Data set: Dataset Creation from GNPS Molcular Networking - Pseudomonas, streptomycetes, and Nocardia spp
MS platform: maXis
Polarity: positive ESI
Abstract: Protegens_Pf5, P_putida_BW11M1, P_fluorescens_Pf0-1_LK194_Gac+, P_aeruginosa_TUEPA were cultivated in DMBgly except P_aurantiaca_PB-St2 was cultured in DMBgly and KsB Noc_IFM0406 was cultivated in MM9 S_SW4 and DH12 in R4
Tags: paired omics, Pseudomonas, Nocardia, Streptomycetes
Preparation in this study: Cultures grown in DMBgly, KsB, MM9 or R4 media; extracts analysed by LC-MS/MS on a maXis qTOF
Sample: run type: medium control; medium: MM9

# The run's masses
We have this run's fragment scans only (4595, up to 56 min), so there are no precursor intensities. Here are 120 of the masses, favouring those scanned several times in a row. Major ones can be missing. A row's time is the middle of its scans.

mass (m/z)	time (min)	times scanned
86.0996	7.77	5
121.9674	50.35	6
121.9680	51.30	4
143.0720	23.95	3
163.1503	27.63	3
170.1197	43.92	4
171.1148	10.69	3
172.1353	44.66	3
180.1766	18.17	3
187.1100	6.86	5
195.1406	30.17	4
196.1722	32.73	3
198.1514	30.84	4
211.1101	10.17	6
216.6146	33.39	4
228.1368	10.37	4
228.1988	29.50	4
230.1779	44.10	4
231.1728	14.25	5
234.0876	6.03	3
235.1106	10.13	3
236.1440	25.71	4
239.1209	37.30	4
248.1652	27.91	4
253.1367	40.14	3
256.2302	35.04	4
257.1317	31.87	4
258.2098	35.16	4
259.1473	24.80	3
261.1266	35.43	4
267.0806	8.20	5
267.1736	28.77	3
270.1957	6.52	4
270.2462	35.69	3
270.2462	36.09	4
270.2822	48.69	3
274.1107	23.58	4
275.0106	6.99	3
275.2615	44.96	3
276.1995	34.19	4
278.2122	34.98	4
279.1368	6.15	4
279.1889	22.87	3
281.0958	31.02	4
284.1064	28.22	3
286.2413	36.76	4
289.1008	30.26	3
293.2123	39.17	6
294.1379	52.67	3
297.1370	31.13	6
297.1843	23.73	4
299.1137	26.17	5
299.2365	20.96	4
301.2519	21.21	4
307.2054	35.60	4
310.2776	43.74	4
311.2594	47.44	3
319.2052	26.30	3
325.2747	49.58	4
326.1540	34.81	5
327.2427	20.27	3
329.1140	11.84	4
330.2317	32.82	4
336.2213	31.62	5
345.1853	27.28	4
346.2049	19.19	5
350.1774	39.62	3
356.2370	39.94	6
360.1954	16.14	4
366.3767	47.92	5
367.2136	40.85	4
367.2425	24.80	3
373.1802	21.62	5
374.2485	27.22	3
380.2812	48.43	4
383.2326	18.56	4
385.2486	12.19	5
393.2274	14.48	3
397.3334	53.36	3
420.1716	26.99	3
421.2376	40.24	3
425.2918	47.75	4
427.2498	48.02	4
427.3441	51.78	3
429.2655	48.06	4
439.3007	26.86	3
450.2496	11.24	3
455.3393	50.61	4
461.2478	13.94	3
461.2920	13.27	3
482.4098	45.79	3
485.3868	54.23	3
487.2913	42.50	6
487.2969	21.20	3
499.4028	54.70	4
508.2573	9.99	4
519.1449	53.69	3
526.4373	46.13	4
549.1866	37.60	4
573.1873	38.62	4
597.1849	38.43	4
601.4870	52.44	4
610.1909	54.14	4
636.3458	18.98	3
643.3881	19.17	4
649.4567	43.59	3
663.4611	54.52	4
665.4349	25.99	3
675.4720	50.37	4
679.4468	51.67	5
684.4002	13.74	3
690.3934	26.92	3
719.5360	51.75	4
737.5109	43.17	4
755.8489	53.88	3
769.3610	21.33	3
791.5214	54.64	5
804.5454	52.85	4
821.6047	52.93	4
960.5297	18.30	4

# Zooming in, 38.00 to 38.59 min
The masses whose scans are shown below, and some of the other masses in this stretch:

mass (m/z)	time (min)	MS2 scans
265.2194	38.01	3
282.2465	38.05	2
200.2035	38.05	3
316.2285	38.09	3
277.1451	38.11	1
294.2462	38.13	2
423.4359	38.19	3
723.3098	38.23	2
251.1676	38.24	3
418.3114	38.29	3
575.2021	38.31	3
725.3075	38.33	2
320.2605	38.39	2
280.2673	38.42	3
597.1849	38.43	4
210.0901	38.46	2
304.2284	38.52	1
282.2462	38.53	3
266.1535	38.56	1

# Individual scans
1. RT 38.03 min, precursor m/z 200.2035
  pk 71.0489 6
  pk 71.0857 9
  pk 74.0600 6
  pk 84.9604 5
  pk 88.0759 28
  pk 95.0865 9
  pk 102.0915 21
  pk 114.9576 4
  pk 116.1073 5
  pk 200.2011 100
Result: Likely formula C12H25NO ([M+H]+, ion C12H26NO+).
Chance of each structure for C12H25NO [M+H]+: Dodecanamide, CCCCCCCCCCCC(N)=O: 47%; not listed: 53%
Peak assignments: m/z 71.0489 C4H7O+ (C8H19N lost); m/z 71.0857 C5H11+ (C7H15NO lost); m/z 74.0600 C3H8NO+ (C9H18 lost); m/z 88.0759 C4H10NO+ (C8H16 lost); m/z 95.0865 C7H11+; m/z 102.0915 C5H12NO+ (C7H14 lost); m/z 116.1073 C6H14NO+ (C6H12 lost); m/z 200.2011 C12H26NO+ (precursor)

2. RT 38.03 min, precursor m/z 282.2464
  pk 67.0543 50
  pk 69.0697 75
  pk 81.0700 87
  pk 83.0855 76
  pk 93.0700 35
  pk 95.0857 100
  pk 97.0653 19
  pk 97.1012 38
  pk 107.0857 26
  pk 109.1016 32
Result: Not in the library, but it fragments like FA 18:2 offset by +0.9952 = +N -CH. Ion C17H32NO2+, neutral C17H31NO2. The link is tentative.
Peak assignments: m/z 67.0543 C5H7+; m/z 69.0697 C5H9+; m/z 81.0700 C6H9+; m/z 83.0855 C6H11+ (C11H21NO2 lost); m/z 93.0700 C7H9+ (C10H23NO2 lost); m/z 95.0857 C7H11+ (C10H21NO2 lost); m/z 97.0653 C6H9O+ (C11H23NO lost); m/z 97.1012 C7H13+ (C10H19NO2 lost); m/z 107.0857 C8H11+ (C9H21NO2 lost); m/z 109.1016 C8H13+ (C9H19NO2 lost)

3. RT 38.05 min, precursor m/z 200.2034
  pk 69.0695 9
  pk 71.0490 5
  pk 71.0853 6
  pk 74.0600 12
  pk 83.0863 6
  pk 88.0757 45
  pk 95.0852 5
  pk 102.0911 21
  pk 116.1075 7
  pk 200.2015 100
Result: Likely Dodecanamide, CCCCCCCCCCCC(N)=O or a close isomer (C12H25NO, [M+H]+). Likely class: Fatty Acyls.
Peak assignments: m/z 69.0695 C5H9+ (C7H17NO lost); m/z 71.0490 C4H7O+ (C8H19N lost); m/z 71.0853 C5H11+ (C7H15NO lost); m/z 74.0600 C3H8NO+ (C9H18 lost); m/z 83.0863 C6H11+ (C6H15NO lost); m/z 88.0757 C4H10NO+ (C8H16 lost); m/z 95.0852 C7H11+; m/z 102.0911 C5H12NO+ (C7H14 lost); m/z 116.1075 C6H14NO+ (C6H12 lost); m/z 200.2015 C12H26NO+ (precursor)

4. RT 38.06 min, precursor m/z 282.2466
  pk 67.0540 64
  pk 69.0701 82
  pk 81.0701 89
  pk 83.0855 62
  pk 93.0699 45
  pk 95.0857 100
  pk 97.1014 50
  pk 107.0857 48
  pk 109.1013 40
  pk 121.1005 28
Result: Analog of FA 18:2; mass difference +0.9952, +N -CH. That gives C17H31NO2 ([M+H]+). Treat the relationship as a lead only.
Peak assignments: m/z 67.0540 C5H7+; m/z 69.0701 C5H9+; m/z 81.0701 C6H9+; m/z 83.0855 C6H11+ (C11H21NO2 lost); m/z 93.0699 C7H9+ (C10H23NO2 lost); m/z 95.0857 C7H11+ (C10H21NO2 lost); m/z 97.1014 C7H13+ (C10H19NO2 lost); m/z 107.0857 C8H11+ (C9H21NO2 lost); m/z 109.1013 C8H13+ (C9H19NO2 lost); m/z 121.1005 C9H13+ (C8H19NO2 lost)

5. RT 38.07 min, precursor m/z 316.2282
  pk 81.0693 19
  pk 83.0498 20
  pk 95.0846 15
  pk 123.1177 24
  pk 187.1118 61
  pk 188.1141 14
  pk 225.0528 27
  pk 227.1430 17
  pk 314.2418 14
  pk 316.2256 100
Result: The ion is C18H31NNaO2+. Another ion of the same compound would help confirm this.

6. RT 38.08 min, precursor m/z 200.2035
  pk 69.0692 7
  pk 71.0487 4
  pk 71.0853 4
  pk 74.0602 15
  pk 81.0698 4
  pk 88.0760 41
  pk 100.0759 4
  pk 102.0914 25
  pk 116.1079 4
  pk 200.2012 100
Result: Likely Dodecanamide, CCCCCCCCCCCC(N)=O or a close isomer (C12H25NO, [M+H]+). Likely class: Fatty Acyls.
Peak assignments: m/z 69.0692 C5H9+ (C7H17NO lost); m/z 71.0487 C4H7O+ (C8H19N lost); m/z 71.0853 C5H11+ (C7H15NO lost); m/z 74.0602 C3H8NO+ (C9H18 lost); m/z 81.0698 C6H9+; m/z 88.0760 C4H10NO+ (C8H16 lost); m/z 100.0759 C5H10NO+ (C7H16 lost); m/z 102.0914 C5H12NO+ (C7H14 lost); m/z 116.1079 C6H14NO+ (C6H12 lost); m/z 200.2012 C12H26NO+ (precursor)

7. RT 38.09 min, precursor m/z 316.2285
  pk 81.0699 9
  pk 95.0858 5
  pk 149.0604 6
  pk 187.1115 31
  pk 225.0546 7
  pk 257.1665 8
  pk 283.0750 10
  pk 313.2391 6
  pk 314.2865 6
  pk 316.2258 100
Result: The ion is C18H31NNaO2+. Another ion of the same compound would help confirm this.

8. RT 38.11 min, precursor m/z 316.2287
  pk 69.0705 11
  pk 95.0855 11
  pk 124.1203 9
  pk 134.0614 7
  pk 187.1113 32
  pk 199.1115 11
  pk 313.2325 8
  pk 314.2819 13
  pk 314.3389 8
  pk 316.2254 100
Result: The ion is C18H31NNaO2+. Another ion of the same compound would help confirm this.

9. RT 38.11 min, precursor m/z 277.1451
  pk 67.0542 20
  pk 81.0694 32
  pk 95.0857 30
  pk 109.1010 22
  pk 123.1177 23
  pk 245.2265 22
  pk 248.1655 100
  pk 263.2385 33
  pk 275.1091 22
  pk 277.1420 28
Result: Ion formula probably C16H21O4+. This spectrum alone may not be enough to confirm it.

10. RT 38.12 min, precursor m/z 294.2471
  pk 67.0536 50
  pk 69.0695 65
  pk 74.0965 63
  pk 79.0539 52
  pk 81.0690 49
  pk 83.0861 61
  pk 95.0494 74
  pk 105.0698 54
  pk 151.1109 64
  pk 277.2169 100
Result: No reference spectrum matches. No confident formula. Precursor loses NH3 to 277.2169. Low-mass fragments fit 83.0861 C6H11+, 79.0539 C6H7+, 74.0965 C4H12N+, 69.0695 C5H9+.

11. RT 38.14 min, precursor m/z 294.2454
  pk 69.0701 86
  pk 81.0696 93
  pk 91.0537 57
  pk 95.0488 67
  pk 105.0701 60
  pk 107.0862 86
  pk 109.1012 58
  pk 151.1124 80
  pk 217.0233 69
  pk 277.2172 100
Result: The ion is C18H32NO2+.
Peak assignments: m/z 69.0701 C5H9+; m/z 81.0696 C6H9+; m/z 91.0537 C7H7+; m/z 95.0488 C6H7O+ (C12H25NO lost); m/z 105.0701 C8H9+ (C10H23NO2 lost); m/z 107.0862 C8H11+ (C10H21NO2 lost); m/z 109.1012 C8H13+ (C10H19NO2 lost); m/z 151.1124 C10H15O+ (C8H17NO lost); m/z 277.2172 C18H29O2+ (NH3 lost)

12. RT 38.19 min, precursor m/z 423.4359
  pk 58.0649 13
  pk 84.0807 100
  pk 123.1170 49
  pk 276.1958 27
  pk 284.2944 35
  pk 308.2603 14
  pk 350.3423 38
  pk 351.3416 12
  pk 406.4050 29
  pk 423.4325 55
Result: Likely formula C27H54N2O ([M+H]+, ion C27H55N2O+).
Chance of each structure for C27H54N2O [M+H]+: N-(2,2,6,6-tetramethylpiperidin-4-yl)octadecanamide, CCCCCCCCCCCCCCCCCC(=O)NC1CC(C)(C)NC(C)(C)C1: 38%; not listed: 62%
Peak assignments: m/z 58.0649 C3H8N+; m/z 84.0807 C5H10N+; m/z 123.1170 C9H15+; m/z 284.2944 C18H38NO+ (C9H17N lost); m/z 350.3423 C23H44NO+ (C4H11N lost); m/z 406.4050 C27H52NO+ (NH3 lost); m/z 423.4325 C27H55N2O+ (precursor)

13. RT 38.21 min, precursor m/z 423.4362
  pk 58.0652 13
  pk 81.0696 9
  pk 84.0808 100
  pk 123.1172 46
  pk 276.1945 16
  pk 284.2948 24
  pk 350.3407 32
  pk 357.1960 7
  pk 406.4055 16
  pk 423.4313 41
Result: Tentatively N-(2,2,6,6-tetramethylpiperidin-4-yl)octadecanamide, CCCCCCCCCCCCCCCCCC(=O)NC1CC(C)(C)NC(C)(C)C1 or a related isomer (C27H54N2O, [M+H]+).
Peak assignments: m/z 58.0652 C3H8N+; m/z 81.0696 C6H9+; m/z 84.0808 C5H10N+; m/z 123.1172 C9H15+; m/z 284.2948 C18H38NO+ (C9H17N lost); m/z 406.4055 C27H52NO+ (NH3 lost); m/z 423.4313 C27H55N2O+ (precursor)

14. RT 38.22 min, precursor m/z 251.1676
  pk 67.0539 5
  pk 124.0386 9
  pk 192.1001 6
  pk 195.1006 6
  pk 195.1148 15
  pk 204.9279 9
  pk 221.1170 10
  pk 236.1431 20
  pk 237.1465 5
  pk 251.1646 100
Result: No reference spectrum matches. No confident formula.

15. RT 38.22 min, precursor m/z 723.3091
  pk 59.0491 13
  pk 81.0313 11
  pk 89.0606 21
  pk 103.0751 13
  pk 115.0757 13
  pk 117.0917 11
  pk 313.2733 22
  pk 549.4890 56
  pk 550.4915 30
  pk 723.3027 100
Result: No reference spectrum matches. No confident formula. Low-mass fragments fit 117.0917 C6H13O2+, 115.0757 C6H11O2+, 103.0751 C5H11O2+, 59.0491 C3H7O+.

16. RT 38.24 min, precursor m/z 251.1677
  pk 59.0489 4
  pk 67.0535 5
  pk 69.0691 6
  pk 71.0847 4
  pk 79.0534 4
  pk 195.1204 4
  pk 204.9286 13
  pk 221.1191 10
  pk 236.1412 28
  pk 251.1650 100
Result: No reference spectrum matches. No confident formula. Low-mass fragments fit 59.0489 C3H7O+.

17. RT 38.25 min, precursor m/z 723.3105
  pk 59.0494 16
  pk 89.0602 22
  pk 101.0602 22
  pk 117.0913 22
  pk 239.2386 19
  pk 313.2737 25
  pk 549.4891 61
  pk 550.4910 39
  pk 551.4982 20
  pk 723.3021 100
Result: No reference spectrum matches. No confident formula. Low-mass fragments fit 117.0913 C6H13O2+, 101.0602 C5H9O2+, 89.0602 C4H9O2+, 59.0494 C3H7O+.

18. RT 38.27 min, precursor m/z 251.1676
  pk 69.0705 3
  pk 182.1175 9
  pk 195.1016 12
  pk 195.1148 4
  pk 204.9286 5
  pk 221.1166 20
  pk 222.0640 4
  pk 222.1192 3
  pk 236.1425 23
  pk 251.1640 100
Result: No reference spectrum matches. No confident formula. Precursor loses C4H8 to 195.1016.

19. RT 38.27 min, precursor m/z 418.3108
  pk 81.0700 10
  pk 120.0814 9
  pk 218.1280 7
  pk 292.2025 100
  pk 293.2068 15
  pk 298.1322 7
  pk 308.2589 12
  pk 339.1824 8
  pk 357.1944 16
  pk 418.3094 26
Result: Ion formula probably C24H40N3O3+.
Peak assignments: m/z 81.0700 C6H9+; m/z 120.0814 C8H10N+; m/z 292.2025 C16H26N3O2+ (C8H14O lost); m/z 308.2589 C19H34NO2+ (C5H6N2O lost); m/z 418.3094 C24H40N3O3+ (precursor)

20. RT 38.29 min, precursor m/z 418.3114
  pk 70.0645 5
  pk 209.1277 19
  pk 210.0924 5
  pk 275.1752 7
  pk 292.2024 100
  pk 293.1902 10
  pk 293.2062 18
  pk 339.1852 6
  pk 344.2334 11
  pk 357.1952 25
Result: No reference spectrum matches. Candidate ion formulas, none certain: C24H40N3O3+ 0.17.

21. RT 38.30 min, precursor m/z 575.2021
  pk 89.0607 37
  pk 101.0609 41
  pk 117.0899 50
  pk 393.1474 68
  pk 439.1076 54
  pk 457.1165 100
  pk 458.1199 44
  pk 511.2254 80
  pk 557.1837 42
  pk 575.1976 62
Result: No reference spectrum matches. No confident formula.

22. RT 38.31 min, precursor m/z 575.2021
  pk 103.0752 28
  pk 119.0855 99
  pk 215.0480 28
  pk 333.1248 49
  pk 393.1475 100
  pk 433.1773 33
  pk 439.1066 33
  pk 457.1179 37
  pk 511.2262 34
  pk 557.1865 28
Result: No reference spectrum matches. No confident formula. Precursor loses H2O to 557.1865. Low-mass fragments fit 119.0855 C9H11+, 103.0752 C5H11O2+.

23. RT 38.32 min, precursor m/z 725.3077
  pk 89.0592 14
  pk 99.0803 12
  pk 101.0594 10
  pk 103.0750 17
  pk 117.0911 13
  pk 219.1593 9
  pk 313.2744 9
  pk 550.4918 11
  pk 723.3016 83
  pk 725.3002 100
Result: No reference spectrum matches. No confident formula. Low-mass fragments fit 117.0911 C6H13O2+, 99.0803 C6H11O+, 89.0592 C4H9O2+.

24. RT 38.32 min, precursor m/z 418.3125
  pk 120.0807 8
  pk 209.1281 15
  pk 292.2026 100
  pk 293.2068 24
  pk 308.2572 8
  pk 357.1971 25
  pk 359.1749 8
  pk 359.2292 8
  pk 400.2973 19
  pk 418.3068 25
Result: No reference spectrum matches. No confident formula. Precursor loses H2O to 400.2973. Low-mass fragments fit 120.0807 C8H10N+.

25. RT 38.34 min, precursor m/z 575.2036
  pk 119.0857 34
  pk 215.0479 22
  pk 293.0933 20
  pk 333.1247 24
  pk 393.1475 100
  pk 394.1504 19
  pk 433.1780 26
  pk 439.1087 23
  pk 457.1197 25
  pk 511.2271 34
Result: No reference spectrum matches. No confident formula. Low-mass fragments fit 119.0857 C9H11+.

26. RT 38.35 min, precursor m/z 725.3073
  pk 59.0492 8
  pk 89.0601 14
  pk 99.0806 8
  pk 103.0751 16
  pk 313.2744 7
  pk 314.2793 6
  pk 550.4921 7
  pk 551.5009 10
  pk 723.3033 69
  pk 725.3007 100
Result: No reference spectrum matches. No confident formula. Low-mass fragments fit 103.0751 C5H11O2+, 99.0806 C6H11O+, 89.0601 C4H9O2+, 59.0492 C3H7O+.

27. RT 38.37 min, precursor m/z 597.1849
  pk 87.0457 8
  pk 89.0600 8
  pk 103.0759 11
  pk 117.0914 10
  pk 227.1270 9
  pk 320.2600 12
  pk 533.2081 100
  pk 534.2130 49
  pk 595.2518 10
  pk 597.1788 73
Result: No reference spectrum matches. No confident formula. Low-mass fragments fit 117.0914 C6H13O2+, 103.0759 C5H11O2+, 89.0600 C4H9O2+.

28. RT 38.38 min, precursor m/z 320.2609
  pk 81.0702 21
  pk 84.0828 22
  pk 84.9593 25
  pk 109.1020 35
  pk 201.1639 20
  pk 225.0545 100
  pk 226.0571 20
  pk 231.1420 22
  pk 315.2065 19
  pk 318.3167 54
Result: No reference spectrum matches. No confident formula. Low-mass fragments fit 81.0702 C6H9+.

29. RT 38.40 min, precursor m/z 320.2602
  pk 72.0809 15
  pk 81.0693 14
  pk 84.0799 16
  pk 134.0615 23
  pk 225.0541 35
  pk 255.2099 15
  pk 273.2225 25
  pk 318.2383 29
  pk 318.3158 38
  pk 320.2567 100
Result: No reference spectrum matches. No confident formula. Low-mass fragments fit 72.0809 C4H10N+.

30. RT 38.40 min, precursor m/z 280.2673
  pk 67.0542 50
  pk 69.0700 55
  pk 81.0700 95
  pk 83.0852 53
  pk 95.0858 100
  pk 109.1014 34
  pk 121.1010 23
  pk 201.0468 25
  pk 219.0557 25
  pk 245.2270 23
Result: The ion is C18H34NO+. Likely class: Fatty Acyls.
Peak assignments: m/z 67.0542 C5H7+; m/z 69.0700 C5H9+; m/z 81.0700 C6H9+ (C12H25NO lost); m/z 83.0852 C6H11+ (C12H23NO lost); m/z 95.0858 C7H11+ (C11H23NO lost); m/z 109.1014 C8H13+ (C10H21NO lost); m/z 121.1010 C9H13+ (C9H21NO lost); m/z 245.2270 C18H29+ (H2O + NH3 lost)

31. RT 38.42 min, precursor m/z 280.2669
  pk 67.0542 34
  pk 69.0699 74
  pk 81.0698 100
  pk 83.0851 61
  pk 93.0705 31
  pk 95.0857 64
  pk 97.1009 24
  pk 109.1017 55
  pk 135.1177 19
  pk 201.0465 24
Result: The ion is C18H34NO+. Likely class: Fatty Acyls.
Peak assignments: m/z 67.0542 C5H7+; m/z 69.0699 C5H9+; m/z 81.0698 C6H9+ (C12H25NO lost); m/z 83.0851 C6H11+ (C12H23NO lost); m/z 93.0705 C7H9+ (C11H25NO lost); m/z 95.0857 C7H11+ (C11H23NO lost); m/z 97.1009 C7H13+ (C11H21NO lost); m/z 109.1017 C8H13+ (C10H21NO lost); m/z 135.1177 C10H15+ (C8H19NO lost)

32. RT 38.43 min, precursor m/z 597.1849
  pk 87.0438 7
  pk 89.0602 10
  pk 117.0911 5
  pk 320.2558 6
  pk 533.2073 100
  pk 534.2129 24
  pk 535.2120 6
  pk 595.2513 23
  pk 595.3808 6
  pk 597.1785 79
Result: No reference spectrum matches. No confident formula. Low-mass fragments fit 117.0911 C6H13O2+, 89.0602 C4H9O2+, 87.0438 C4H7O2+.

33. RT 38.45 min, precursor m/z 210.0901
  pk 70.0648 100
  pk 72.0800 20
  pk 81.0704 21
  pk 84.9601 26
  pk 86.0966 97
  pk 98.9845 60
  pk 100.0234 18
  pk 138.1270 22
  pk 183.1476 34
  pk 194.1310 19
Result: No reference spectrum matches. No confident formula. Low-mass fragments fit 86.0966 C5H12N+, 81.0704 C6H9+, 70.0648 C4H8N+.

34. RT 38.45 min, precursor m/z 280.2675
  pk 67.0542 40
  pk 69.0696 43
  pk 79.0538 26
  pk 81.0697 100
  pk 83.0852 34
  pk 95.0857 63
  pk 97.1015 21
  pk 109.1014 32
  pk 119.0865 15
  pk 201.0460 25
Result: The ion is C18H34NO+. Likely class: Fatty Acyls.
Peak assignments: m/z 67.0542 C5H7+; m/z 69.0696 C5H9+; m/z 79.0538 C6H7+; m/z 81.0697 C6H9+ (C12H25NO lost); m/z 83.0852 C6H11+ (C12H23NO lost); m/z 95.0857 C7H11+ (C11H23NO lost); m/z 97.1015 C7H13+ (C11H21NO lost); m/z 109.1014 C8H13+ (C10H21NO lost); m/z 119.0865 C9H11+

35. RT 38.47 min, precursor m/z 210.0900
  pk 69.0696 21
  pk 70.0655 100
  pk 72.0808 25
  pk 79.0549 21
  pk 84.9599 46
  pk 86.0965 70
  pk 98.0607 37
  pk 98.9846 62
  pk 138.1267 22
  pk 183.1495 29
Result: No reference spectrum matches. No confident formula. Precursor loses C2H8NO4P to 69.0696. Low-mass fragments fit 86.0965 C5H12N+, 79.0549 C6H7+, 72.0808 C4H10N+, 70.0655 C4H8N+, 69.0696 C5H9+.

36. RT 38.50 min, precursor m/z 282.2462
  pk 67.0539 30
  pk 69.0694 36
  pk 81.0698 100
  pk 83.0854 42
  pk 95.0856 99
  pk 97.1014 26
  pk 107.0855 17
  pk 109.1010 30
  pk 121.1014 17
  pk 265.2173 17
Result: The ion is C17H32NO2+.
Peak assignments: m/z 67.0539 C5H7+; m/z 69.0694 C5H9+; m/z 81.0698 C6H9+; m/z 83.0854 C6H11+ (C11H21NO2 lost); m/z 95.0856 C7H11+ (C10H21NO2 lost); m/z 97.1014 C7H13+ (C10H19NO2 lost); m/z 107.0855 C8H11+ (C9H21NO2 lost); m/z 109.1010 C8H13+ (C9H19NO2 lost); m/z 121.1014 C9H13+ (C8H19NO2 lost); m/z 265.2173 C17H29O2+ (NH3 lost)

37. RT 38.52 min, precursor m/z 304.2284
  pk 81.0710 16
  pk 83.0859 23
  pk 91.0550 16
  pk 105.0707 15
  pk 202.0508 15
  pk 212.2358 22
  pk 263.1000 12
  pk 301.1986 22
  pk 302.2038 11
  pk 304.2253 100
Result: The ion is C17H31NNaO2+. Another ion of the same compound would help confirm this.

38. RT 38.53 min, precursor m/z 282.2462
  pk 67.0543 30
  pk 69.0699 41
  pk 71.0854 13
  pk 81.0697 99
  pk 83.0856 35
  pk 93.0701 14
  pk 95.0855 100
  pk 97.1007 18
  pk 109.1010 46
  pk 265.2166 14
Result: The ion is C17H32NO2+.
Peak assignments: m/z 67.0543 C5H7+; m/z 69.0699 C5H9+; m/z 71.0854 C5H11+; m/z 81.0697 C6H9+; m/z 83.0856 C6H11+ (C11H21NO2 lost); m/z 93.0701 C7H9+ (C10H23NO2 lost); m/z 95.0855 C7H11+ (C10H21NO2 lost); m/z 97.1007 C7H13+ (C10H19NO2 lost); m/z 109.1010 C8H13+ (C9H19NO2 lost); m/z 265.2166 C17H29O2+ (NH3 lost)

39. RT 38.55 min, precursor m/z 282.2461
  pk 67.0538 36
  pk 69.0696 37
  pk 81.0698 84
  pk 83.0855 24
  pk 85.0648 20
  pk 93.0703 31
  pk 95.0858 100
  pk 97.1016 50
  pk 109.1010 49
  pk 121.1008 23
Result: The ion is C17H32NO2+.
Peak assignments: m/z 67.0538 C5H7+; m/z 69.0696 C5H9+; m/z 81.0698 C6H9+; m/z 83.0855 C6H11+ (C11H21NO2 lost); m/z 85.0648 C5H9O+ (C12H23NO lost); m/z 93.0703 C7H9+ (C10H23NO2 lost); m/z 95.0858 C7H11+ (C10H21NO2 lost); m/z 97.1016 C7H13+ (C10H19NO2 lost); m/z 109.1010 C8H13+ (C9H19NO2 lost); m/z 121.1008 C9H13+ (C8H19NO2 lost)

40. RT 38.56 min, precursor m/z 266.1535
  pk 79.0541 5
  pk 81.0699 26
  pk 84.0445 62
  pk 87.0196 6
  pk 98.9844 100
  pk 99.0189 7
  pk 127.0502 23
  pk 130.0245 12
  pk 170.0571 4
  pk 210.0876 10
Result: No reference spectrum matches. No confident formula. Low-mass fragments fit 84.0445 C4H6NO+, 81.0699 C6H9+, 79.0541 C6H7+.

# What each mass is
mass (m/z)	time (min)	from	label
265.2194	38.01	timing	probably [M+H-NH3]+ of the molecule that gives 282.2465 (C17H31NO2)
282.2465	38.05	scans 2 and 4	probably C17H31NO2 [M+H]+
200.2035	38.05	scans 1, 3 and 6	likely Dodecanamide or an isomer, C12H25NO [M+H]+, usually a lab contaminant
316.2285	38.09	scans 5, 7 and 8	probably C18H31NNaO2+
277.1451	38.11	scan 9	tentatively C16H21O4+
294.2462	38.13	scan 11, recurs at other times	C18H32NO2+ (perhaps background, or a peak's tail)
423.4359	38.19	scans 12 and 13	tentatively N-(2,2,6,6-tetramethylpiperidin-4-yl)octadecanamide or an isomer, C27H54N2O [M+H]+, usually a lab contaminant
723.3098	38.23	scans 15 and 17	unassigned
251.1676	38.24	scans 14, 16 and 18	unassigned
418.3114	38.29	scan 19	tentatively C24H40N3O3+
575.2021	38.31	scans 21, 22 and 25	unassigned
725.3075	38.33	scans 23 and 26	unassigned
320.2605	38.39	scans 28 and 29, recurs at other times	unassigned (perhaps background, or a peak's tail)
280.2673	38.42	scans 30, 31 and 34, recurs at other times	C18H34NO+ (perhaps background, or a peak's tail)
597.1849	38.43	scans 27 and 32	unassigned
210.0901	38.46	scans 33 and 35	unassigned
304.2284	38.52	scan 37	probably C17H31NNaO2+
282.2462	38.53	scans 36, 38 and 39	C17H32NO2+
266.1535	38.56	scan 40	unassigned

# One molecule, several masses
- At 38.05 min, 2 masses probably come from one molecule, C17H31NO2: 282.2465 [M+H]+ and 265.2194 [M+H-NH3]+.